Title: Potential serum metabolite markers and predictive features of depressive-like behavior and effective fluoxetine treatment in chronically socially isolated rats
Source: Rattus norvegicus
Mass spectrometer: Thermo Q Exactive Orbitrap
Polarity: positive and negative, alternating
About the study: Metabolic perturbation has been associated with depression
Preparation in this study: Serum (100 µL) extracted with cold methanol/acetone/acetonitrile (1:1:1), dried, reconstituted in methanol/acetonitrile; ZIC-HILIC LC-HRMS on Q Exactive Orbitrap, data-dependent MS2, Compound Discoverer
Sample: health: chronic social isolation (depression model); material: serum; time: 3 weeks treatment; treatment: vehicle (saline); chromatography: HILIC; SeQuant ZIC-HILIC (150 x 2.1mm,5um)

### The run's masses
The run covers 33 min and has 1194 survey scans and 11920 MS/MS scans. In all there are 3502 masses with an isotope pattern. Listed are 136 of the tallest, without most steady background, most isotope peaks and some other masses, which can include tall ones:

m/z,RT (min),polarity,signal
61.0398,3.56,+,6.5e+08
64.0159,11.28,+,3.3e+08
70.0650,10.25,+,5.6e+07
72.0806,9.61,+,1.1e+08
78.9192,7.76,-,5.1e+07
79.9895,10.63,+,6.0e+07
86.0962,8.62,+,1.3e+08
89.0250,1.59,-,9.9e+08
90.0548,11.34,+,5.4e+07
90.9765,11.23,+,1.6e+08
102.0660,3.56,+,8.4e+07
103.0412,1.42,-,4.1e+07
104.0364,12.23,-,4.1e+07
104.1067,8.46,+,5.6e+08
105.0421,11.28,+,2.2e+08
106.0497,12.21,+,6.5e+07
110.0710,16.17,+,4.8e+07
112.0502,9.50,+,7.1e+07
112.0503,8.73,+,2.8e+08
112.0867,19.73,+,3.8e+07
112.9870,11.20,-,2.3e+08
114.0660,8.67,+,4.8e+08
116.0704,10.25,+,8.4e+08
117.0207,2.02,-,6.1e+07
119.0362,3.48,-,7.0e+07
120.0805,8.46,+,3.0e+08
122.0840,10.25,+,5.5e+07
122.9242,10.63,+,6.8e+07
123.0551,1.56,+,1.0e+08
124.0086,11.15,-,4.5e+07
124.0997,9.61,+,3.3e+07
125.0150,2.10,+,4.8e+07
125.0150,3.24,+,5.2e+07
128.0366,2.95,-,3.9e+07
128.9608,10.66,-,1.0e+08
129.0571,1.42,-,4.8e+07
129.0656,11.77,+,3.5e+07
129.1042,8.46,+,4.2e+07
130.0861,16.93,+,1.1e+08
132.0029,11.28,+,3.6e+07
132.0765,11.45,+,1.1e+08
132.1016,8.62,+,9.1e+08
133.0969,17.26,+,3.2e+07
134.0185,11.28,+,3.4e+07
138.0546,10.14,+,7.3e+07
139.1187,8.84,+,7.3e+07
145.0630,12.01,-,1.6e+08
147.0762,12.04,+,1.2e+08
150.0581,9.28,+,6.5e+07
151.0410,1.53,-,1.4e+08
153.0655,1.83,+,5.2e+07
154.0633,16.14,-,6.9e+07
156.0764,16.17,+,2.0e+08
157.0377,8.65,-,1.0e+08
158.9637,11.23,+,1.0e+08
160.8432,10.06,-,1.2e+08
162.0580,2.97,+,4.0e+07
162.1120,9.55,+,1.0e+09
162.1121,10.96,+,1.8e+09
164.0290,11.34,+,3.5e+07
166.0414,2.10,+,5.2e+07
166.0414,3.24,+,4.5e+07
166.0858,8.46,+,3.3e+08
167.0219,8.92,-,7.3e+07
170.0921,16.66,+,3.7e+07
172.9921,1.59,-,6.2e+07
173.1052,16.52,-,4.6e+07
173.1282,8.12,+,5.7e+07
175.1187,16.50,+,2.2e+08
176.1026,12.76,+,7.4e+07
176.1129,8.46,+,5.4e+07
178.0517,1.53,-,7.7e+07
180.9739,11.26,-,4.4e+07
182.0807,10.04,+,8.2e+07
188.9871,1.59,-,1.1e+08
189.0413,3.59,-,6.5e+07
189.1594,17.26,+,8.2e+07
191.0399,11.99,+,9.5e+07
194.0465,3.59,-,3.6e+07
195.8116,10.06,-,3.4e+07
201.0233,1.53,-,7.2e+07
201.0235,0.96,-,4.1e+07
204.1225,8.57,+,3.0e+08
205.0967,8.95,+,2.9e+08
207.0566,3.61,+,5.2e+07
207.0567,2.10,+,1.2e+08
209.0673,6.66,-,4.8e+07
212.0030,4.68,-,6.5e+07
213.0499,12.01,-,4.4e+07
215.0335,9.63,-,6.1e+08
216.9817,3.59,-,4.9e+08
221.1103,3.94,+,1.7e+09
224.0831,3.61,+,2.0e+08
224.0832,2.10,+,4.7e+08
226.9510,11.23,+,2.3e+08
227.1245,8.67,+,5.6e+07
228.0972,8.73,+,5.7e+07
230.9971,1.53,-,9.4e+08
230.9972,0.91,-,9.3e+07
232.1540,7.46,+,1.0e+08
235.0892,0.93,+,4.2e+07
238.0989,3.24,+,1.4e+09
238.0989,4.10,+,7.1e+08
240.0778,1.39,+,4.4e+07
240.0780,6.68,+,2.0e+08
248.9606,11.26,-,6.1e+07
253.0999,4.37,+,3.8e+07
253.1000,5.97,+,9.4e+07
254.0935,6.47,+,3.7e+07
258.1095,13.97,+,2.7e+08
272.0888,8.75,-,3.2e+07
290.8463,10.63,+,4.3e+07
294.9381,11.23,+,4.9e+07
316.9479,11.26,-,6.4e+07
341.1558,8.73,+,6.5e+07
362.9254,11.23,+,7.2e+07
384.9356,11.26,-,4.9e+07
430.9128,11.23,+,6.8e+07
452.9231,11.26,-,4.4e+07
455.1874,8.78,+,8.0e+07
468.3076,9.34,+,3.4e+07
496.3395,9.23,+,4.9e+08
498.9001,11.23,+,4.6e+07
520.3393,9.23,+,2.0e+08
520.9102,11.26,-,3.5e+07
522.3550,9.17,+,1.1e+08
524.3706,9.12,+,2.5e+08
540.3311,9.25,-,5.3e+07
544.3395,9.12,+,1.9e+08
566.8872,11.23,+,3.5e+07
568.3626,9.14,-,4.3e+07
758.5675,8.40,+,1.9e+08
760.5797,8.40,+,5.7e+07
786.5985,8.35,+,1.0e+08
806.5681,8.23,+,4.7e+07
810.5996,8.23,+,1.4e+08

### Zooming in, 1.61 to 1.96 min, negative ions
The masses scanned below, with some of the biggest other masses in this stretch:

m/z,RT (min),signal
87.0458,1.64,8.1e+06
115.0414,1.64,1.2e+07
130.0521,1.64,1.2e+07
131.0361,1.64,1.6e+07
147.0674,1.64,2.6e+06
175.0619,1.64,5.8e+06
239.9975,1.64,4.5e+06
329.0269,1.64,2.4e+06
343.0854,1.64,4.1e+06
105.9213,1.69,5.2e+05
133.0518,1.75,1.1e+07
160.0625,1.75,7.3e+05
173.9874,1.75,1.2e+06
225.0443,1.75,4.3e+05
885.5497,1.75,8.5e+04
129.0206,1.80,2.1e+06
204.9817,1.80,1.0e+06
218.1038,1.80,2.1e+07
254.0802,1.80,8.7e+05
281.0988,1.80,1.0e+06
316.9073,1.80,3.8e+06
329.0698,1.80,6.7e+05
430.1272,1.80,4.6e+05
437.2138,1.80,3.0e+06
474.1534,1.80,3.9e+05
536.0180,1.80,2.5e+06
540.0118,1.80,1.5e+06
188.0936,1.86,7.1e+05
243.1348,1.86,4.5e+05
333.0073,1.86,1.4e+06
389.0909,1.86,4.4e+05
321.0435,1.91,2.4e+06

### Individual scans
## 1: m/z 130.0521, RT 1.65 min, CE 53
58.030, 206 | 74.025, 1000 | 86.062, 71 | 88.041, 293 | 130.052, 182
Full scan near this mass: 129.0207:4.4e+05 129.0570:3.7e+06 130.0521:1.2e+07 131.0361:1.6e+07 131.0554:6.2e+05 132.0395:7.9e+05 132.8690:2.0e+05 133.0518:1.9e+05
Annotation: Losses from the precursor: C2H2O to 88.041. No formula scored well. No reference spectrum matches.

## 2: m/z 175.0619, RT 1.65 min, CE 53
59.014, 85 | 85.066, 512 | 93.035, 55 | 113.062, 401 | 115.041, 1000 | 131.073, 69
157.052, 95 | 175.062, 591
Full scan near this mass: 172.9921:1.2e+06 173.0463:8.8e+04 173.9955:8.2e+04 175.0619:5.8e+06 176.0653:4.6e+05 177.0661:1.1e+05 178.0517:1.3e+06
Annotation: Losses from the precursor: C2H4O2 to 115.041. No formula scored well. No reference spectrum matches.

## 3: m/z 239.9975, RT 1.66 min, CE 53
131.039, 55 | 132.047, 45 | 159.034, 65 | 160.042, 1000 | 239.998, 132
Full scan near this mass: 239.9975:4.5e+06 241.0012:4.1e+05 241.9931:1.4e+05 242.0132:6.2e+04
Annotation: Ion formula probably C9H6NO5S-.
Annotated peaks: 239.998: precursor | 160.042: C9H6NO2- (loss of SO3) | 132.047: C8H6NO-

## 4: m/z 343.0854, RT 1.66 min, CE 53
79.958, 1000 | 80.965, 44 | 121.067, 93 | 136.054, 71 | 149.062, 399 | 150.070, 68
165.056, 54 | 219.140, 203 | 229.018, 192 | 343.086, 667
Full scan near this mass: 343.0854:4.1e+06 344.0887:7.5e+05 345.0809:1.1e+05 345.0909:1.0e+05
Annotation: C15H19O7S-; most likely C15H20O7S as [M-H]-. No structure assigned.
Candidates for C15H20O7S [M-H]-, with the chance of each: 50% gamma-CEHC sulfate, Cc1c(OS(=O)(=O)O)cc2c(c1C)OC(C)(CCC(=O)O)CC2 | 50% something else
Annotated peaks: 343.086: precursor | 229.018: C9H9O5S- | 219.140: C14H19O2- | 165.056: C9H9O3- | 149.062: C9H9O2- | 121.067: C8H9O- | 80.965: HO3S-

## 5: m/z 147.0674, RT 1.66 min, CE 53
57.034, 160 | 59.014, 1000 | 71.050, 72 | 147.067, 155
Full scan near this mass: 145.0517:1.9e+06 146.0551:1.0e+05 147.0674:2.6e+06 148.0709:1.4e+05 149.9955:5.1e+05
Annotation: Ion formula probably C6H11O4-.
Candidates for C6H12O4 [M-H]-, with the chance of each: 18% Mevalonate, CC(O)(CCO)CC(=O)O | 3% hex-4-ene-1,2,3,4-tetrol, CC=C(O)C(O)C(O)CO | 79% something else
Annotated peaks: 147.067: precursor | 71.050: C4H7O- (loss of C2H4O3) | 59.014: C2H3O2- (loss of C4H8O2) | 57.034: C3H5O- (loss of C3H6O3)

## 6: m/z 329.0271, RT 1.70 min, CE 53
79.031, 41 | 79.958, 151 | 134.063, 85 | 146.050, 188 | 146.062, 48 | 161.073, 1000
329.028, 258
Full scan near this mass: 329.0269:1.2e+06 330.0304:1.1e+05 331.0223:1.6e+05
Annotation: Ion formula probably C12H13N2O5S2-.
Annotated peaks: 329.028: precursor | 161.073: C9H9N2O- | 146.062: C9H8NO- | 146.050: C8H6N2O-• | 79.031: C4H3N2-

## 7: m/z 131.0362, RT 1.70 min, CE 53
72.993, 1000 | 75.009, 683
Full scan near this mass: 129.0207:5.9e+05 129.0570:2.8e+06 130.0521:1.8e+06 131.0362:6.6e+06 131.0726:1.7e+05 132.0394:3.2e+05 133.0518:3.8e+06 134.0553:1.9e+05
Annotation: No formula scored well. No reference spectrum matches.

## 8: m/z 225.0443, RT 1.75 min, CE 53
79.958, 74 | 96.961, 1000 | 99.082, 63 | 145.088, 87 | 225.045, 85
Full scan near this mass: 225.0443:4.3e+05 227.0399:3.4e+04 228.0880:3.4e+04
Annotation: Likely inorganic or metal-containing ion.

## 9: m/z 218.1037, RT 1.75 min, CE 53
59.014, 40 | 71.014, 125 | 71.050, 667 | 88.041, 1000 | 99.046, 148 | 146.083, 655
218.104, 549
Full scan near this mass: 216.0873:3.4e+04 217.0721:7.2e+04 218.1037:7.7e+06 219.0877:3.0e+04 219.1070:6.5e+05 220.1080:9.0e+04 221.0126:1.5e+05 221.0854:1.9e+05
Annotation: Putatively pantothenic acid (C9H17NO5, [M-H]-): CC(C)(CO)C(O)C(=O)NCCC(=O)O Isomers are not excluded.
Annotated peaks: 218.104: precursor | 146.083: C6H12NO3- (loss of C3H4O2) | 99.046: C5H7O2- | 88.041: C3H6NO2- | 71.050: C4H7O- | 71.014: C3H3O2- | 59.014: C2H3O2- acetate or sugar cross-ring ion

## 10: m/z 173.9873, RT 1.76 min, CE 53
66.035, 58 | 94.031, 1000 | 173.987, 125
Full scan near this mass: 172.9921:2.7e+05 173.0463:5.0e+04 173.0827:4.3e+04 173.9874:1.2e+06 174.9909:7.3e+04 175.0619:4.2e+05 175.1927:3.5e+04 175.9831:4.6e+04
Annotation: C5H4NO4S-; most likely C5H5NO4S as [M-H]-. No structure assigned.
Candidates for C5H5NO4S [M-H]-, with the chance of each: 7% furan-2-ylmethylidenesulfamic acid, O=S(=O)(O)N=Cc1ccco1 | 5% 2-oxopyridine-1-sulfonic acid, O=c1ccccn1S(=O)(=O)O | 88% something else
Annotated peaks: 173.987: precursor | 94.031: C5H4NO- (loss of SO3) | 66.035: C4H4N-

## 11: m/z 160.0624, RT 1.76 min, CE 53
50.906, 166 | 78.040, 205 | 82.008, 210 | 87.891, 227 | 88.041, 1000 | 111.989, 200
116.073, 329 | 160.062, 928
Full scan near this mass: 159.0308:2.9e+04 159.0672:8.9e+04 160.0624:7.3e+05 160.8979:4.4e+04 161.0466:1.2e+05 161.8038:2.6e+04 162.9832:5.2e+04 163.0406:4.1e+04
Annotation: Losses from the precursor: CO2 to 116.073. No formula scored well. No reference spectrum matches.

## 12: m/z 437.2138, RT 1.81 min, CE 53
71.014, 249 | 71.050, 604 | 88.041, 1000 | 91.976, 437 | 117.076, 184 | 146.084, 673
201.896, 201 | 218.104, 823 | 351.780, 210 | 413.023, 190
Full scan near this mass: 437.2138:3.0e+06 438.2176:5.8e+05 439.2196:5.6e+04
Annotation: Comes out with scan 9, and the two masses fit one molecule, C9H17NO5, as [M-H]- there and [2M-H]- here. That would make the ion C18H33N2O10-.
Annotated peaks: 218.104: C9H16NO5- | 146.084: C6H12NO3- | 88.041: C3H6NO2- | 71.050: C4H7O- | 71.014: C3H3O2-

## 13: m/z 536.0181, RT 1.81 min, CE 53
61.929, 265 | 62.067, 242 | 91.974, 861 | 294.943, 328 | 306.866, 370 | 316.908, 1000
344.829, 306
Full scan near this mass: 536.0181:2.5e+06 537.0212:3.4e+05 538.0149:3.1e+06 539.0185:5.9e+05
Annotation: Likely inorganic or metal-containing ion.

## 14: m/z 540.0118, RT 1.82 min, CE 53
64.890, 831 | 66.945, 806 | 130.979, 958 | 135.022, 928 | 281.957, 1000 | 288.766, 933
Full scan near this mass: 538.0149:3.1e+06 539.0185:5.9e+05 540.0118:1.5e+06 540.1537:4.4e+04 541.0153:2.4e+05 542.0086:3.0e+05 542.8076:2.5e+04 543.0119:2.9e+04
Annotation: Likely inorganic or metal-containing ion.

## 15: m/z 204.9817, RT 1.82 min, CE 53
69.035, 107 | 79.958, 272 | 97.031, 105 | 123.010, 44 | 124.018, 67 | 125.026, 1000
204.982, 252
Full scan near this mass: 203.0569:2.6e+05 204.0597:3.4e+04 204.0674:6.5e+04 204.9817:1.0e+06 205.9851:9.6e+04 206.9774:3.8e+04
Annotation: Ion formula probably C6H5O6S-.
Annotated peaks: 204.982: precursor | 125.026: C6H5O3- (loss of SO3) | 97.031: C5H5O2- | 69.035: C4H5O-

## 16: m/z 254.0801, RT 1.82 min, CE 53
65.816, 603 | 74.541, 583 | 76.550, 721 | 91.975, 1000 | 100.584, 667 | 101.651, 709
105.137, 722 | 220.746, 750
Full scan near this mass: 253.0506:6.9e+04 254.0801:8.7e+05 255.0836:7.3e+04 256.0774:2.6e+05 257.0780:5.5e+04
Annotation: Elutes with scan 9, and the two masses fit one molecule, C9H17NO5, as [M-H]- there and [M+Cl]- here. So this ion is probably C9H17ClNO5-.

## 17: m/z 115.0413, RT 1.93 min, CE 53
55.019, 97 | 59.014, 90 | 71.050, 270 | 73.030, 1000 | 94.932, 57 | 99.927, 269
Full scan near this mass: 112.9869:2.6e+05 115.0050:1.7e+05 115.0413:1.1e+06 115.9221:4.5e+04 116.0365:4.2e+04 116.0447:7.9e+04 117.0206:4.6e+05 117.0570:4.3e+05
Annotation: C5H7O3-; most likely C5H8O3 as [M-H]-. No structure assigned.
Annotated peaks: 73.030: C3H5O2- (loss of C2H2O) | 71.050: C4H7O- (loss of CO2) | 59.014: C2H3O2- (loss of C3H4O) | 55.019: C3H3O- (loss of C2H4O2)

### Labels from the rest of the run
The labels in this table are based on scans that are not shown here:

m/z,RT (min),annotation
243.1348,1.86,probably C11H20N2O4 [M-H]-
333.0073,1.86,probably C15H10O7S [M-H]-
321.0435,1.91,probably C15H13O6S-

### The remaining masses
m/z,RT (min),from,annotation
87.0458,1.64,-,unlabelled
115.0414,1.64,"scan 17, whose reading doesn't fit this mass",unlabelled
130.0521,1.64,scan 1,unlabelled
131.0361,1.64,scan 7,unlabelled
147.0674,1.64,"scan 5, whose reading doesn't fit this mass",unlabelled
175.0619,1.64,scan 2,unlabelled
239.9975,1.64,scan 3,tentatively C9H6NO5S-
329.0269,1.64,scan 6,tentatively C12H13N2O5S2-
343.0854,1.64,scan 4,probably C15H20O7S [M-H]-
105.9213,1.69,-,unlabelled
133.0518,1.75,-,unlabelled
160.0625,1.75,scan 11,unlabelled
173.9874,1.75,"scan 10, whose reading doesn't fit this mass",unlabelled
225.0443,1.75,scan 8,probably an inorganic or metal-containing ion
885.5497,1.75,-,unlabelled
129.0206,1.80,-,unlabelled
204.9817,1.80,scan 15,tentatively C6H5O6S-
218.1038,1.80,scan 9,"putatively pantothenic acid, C9H17NO5 [M-H]-"
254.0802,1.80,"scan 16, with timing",probably [M+Cl]- of the molecule that gives 218.1038 (putatively pantothenic acid)
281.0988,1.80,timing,probably [M+NO3]- of the molecule that gives 218.1038 (putatively pantothenic acid)
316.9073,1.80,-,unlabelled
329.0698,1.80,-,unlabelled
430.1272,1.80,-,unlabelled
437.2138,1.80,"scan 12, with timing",probably [2M-H]- of the molecule that gives 218.1038 (putatively pantothenic acid)
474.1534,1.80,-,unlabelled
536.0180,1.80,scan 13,probably an inorganic or metal-containing ion
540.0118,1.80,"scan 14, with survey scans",probably an isotope peak of 538.0148
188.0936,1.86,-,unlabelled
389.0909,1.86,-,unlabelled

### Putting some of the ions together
- At 1.80 min, 4 masses probably come from one molecule, putatively pantothenic acid (C9H17NO5): 218.1038 [M-H]-, 254.0802 [M+Cl]-, 281.0988 [M+NO3]- and 437.2138 [2M-H]-.